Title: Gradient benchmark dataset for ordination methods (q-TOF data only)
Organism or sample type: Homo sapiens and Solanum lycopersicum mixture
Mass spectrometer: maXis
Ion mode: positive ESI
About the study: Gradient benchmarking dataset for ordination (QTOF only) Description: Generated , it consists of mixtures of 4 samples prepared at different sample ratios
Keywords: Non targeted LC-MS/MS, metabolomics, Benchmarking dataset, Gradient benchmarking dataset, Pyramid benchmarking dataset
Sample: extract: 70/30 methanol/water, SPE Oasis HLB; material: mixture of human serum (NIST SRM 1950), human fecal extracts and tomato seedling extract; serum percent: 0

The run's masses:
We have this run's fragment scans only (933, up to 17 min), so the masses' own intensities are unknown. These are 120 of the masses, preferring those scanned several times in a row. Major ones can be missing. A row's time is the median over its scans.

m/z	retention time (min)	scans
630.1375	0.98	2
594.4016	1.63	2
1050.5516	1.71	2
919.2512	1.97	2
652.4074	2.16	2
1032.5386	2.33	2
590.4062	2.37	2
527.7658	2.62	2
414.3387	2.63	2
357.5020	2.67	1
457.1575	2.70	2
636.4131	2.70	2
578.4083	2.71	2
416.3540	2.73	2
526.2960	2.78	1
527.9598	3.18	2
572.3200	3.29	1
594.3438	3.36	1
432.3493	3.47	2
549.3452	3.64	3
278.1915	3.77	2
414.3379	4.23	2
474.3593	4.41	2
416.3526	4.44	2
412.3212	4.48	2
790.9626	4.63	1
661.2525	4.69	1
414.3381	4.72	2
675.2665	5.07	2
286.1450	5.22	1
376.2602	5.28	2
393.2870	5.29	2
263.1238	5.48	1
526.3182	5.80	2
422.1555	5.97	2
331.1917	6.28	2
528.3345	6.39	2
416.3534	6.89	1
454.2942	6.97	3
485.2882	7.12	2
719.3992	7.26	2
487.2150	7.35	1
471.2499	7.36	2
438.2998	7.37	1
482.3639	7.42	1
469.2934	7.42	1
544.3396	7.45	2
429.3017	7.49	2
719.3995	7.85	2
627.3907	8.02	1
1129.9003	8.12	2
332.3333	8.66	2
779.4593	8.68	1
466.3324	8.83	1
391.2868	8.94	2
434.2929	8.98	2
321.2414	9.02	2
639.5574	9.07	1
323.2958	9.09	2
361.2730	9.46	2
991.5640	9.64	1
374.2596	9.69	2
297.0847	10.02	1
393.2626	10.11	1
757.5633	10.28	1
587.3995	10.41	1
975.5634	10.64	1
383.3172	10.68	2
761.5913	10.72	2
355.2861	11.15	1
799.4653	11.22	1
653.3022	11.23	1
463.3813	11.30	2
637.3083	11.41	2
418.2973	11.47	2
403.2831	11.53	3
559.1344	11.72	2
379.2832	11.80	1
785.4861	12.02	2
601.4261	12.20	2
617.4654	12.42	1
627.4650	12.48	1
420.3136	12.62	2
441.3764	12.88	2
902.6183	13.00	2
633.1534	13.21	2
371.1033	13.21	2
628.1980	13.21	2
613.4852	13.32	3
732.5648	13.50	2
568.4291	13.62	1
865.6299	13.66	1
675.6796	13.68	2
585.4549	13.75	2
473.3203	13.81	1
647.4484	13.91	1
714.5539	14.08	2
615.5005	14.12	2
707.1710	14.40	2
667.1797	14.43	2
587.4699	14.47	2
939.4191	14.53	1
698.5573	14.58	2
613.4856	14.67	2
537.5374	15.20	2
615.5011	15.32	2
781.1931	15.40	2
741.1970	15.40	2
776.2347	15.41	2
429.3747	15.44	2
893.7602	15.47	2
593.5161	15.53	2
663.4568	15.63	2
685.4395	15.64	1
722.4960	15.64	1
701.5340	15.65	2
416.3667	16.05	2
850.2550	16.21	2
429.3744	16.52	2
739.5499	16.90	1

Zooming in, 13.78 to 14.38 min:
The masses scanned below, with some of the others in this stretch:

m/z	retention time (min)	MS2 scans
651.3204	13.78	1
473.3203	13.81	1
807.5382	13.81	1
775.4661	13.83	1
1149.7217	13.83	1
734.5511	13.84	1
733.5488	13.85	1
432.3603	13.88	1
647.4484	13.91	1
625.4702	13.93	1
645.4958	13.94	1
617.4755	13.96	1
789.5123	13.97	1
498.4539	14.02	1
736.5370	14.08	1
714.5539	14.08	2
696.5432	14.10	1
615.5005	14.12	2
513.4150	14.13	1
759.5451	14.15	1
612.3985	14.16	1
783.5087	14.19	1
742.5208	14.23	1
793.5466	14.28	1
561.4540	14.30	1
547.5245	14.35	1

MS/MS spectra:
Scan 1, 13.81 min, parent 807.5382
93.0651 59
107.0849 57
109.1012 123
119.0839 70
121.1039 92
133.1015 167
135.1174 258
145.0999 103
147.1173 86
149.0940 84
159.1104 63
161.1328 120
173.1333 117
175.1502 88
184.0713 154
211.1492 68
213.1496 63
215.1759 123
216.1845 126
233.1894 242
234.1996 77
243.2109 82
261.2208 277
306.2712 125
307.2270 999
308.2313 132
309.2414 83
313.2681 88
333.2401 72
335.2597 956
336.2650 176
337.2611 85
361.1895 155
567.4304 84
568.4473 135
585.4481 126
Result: By mass alone: 161.1328 C12H17+, 147.1173 C11H15+, 145.0999 C11H13+, 135.1174 C10H15+, 133.1015 C10H13+, 109.1012 C8H13+, 107.0849 C8H11+.

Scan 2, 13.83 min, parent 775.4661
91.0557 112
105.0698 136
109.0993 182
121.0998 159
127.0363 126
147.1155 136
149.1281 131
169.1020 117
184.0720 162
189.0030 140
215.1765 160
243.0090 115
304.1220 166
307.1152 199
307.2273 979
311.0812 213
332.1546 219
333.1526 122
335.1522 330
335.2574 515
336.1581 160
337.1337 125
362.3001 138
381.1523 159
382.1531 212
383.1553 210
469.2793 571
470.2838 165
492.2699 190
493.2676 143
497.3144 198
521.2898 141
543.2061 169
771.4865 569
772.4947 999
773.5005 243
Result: By mass alone: 147.1155 C11H15+, 105.0698 C8H9+.

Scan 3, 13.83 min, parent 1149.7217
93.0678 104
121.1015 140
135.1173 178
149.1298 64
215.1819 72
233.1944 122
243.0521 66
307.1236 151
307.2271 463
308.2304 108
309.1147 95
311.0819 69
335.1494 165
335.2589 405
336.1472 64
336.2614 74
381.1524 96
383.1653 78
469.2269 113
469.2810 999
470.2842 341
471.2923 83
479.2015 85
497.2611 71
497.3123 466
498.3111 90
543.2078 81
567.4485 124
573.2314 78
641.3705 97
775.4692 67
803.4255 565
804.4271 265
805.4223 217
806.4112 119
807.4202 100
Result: By mass alone: 135.1173 C10H15+, 121.1015 C9H13+.

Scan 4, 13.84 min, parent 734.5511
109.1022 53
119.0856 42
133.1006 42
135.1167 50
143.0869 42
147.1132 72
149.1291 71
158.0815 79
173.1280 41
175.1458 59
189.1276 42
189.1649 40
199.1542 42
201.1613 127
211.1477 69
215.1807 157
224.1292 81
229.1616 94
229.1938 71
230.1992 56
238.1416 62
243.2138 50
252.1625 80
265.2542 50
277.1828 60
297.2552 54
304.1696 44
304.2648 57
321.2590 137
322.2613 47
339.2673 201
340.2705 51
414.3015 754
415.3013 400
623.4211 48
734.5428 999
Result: By mass alone: 158.0815 C7H12NO3+, 135.1167 C10H15+, 133.1006 C10H13+, 119.0856 C9H11+.

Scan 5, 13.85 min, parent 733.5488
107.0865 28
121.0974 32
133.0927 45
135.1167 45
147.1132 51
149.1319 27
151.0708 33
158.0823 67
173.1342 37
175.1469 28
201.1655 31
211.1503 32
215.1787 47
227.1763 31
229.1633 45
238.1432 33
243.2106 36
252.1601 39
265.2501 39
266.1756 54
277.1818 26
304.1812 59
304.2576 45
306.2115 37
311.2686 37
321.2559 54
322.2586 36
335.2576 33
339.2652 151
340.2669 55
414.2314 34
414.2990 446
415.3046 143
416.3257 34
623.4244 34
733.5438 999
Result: By mass alone: 149.1319 C11H17+, 135.1167 C10H15+.

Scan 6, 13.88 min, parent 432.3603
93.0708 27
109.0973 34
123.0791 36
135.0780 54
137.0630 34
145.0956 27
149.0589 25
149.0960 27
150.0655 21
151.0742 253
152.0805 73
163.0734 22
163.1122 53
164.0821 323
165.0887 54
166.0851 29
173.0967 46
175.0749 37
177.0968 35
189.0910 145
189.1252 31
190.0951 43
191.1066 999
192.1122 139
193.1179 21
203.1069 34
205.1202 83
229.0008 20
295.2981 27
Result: Tentative formulas, best first: C26H46N3O2+, score 0.29. By mass alone: 163.1122 C11H15O+.

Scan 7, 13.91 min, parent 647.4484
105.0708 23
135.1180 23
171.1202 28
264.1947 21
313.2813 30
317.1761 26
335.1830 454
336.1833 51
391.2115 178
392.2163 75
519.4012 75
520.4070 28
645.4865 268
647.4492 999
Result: Ion formula probably C36H64NaO8+. Confidence 0.60.

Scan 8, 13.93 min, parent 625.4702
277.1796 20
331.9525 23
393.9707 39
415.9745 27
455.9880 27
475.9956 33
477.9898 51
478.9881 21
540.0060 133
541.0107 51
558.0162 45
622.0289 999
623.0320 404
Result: Ion formula probably C36H65O8+. This ion alone may not settle the call. Some main peaks are unassigned, so the spectrum may be mixed.

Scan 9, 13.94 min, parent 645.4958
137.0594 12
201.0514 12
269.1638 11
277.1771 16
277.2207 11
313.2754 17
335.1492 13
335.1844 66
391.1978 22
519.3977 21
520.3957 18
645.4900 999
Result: Tentative formulas, best first: C35H70N2O6P+, score 0.13.

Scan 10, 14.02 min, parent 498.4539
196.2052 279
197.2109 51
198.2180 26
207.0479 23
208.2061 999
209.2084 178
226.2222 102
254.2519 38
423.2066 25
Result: Tentative formulas, best first: C30H60NO4+, score 0.77. The first would be C30H59NO4 as [M+H]+. If C30H60NO4+: peaks explained: 208.2061 C14H26N+, 196.2052 C13H26N+.

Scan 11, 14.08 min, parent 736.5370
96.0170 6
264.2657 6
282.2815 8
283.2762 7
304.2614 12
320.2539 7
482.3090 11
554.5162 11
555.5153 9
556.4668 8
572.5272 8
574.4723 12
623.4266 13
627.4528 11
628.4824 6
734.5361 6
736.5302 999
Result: Ion formula probably C40H75NNaO9+. This scan alone may not settle the call. Confidence 0.70.
Annotated peaks: 264.2657 C16H35NNa+; 320.2539 C18H35NNaO2+; 556.4668 C34H63NNaO3+; 736.5302 C40H75NNaO9+ (precursor)

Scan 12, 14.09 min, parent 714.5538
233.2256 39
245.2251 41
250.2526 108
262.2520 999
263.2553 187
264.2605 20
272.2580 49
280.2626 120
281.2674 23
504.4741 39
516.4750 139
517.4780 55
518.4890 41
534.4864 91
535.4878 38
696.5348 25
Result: Likely formula C40H75NO9 ([M+H]+, ion C40H76NO9+). Confidence 0.99.
Annotated peaks: 245.2251 C18H29+; 250.2526 C17H32N+; 262.2520 C18H32N+; 272.2580 C16H34NO2+; 280.2626 C18H34NO+; 516.4750 C34H62NO2+; 518.4890 C34H64NO2+; 534.4864 C34H64NO3+

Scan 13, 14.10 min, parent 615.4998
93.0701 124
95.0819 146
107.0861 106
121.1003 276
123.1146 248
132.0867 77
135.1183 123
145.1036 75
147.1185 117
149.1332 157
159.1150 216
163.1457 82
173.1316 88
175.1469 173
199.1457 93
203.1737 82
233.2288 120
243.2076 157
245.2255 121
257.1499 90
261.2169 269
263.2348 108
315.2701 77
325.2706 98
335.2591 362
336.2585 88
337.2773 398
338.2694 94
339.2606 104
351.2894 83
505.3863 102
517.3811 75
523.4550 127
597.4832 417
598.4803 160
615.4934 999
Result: Ion formula probably C39H67O5+.

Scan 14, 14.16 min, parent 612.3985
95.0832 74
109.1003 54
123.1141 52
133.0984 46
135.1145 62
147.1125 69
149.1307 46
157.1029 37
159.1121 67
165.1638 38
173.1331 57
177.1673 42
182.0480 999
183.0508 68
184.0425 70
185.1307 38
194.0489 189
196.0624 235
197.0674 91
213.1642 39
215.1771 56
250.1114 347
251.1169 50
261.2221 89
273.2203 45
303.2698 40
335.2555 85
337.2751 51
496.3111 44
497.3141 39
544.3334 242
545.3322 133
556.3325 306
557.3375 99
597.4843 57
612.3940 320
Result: Mass differences fit C4H8 to 556.3325, C5H8 to 544.3334. By mass alone: 109.1003 C8H13+.

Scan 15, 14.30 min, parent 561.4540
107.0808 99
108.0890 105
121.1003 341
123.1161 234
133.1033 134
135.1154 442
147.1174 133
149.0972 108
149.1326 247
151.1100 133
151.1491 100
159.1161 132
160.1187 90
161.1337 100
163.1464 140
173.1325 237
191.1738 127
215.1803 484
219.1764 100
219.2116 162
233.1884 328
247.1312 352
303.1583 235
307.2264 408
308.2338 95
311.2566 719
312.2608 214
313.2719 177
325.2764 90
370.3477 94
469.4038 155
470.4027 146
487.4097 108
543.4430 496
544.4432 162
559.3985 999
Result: Composition C35H61O5+; not identified further. Confidence 1.00.
Annotated peaks: 121.1003 C9H13+; 123.1161 C9H15+; 135.1154 C10H15+; 149.1326 C11H17+; 159.1161 C12H15+; 173.1325 C13H17+; 233.1884 C16H25O+; 247.1312 C15H19O3+; 303.1583 C18H23O4+; 307.2264 C19H31O3+; 311.2566 C19H35O3+; 313.2719 C19H37O3+; 469.4038 C32H53O2+ (C3H8O3 lost); 544.4432 C35H60O4+•

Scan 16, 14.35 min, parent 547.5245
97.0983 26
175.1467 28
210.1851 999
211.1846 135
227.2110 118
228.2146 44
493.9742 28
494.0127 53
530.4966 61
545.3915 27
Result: Tentative formulas, best first: C35H67N2O2+, score 0.51. If C35H67N2O2+: fragments: 227.2110 C13H27N2O+, 210.1851 C13H24NO+.

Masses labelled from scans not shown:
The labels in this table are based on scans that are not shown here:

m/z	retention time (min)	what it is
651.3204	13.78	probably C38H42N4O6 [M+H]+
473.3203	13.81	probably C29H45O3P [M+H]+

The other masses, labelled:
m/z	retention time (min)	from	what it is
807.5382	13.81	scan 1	unknown
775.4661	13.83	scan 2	unknown
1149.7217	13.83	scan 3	unknown
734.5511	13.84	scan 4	unknown
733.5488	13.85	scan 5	unknown
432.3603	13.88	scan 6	unknown
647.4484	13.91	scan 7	tentatively C36H64NaO8+
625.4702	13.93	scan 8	tentatively C36H65O8+ (the spectrum may be mixed)
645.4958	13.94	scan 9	unknown
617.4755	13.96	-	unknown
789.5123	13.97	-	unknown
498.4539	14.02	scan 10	unknown
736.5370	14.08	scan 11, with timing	probably [M+Na]+ of the molecule that gives 714.5539 (C40H75NO9)
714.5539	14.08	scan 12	probably C40H75NO9 [M+H]+
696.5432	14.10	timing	probably [M+H-H2O]+ of the molecule that gives 714.5539 (C40H75NO9)
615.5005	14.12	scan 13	tentatively C39H67O5+
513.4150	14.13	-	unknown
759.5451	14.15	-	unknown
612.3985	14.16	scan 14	unknown
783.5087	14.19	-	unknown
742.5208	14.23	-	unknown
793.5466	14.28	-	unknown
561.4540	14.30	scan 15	C35H61O5+
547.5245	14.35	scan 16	unknown

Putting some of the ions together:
- At 14.08 min, 3 masses probably come from one molecule, C40H75NO9: 714.5539 [M+H]+, 736.5370 [M+Na]+ and 696.5432 [M+H-H2O]+.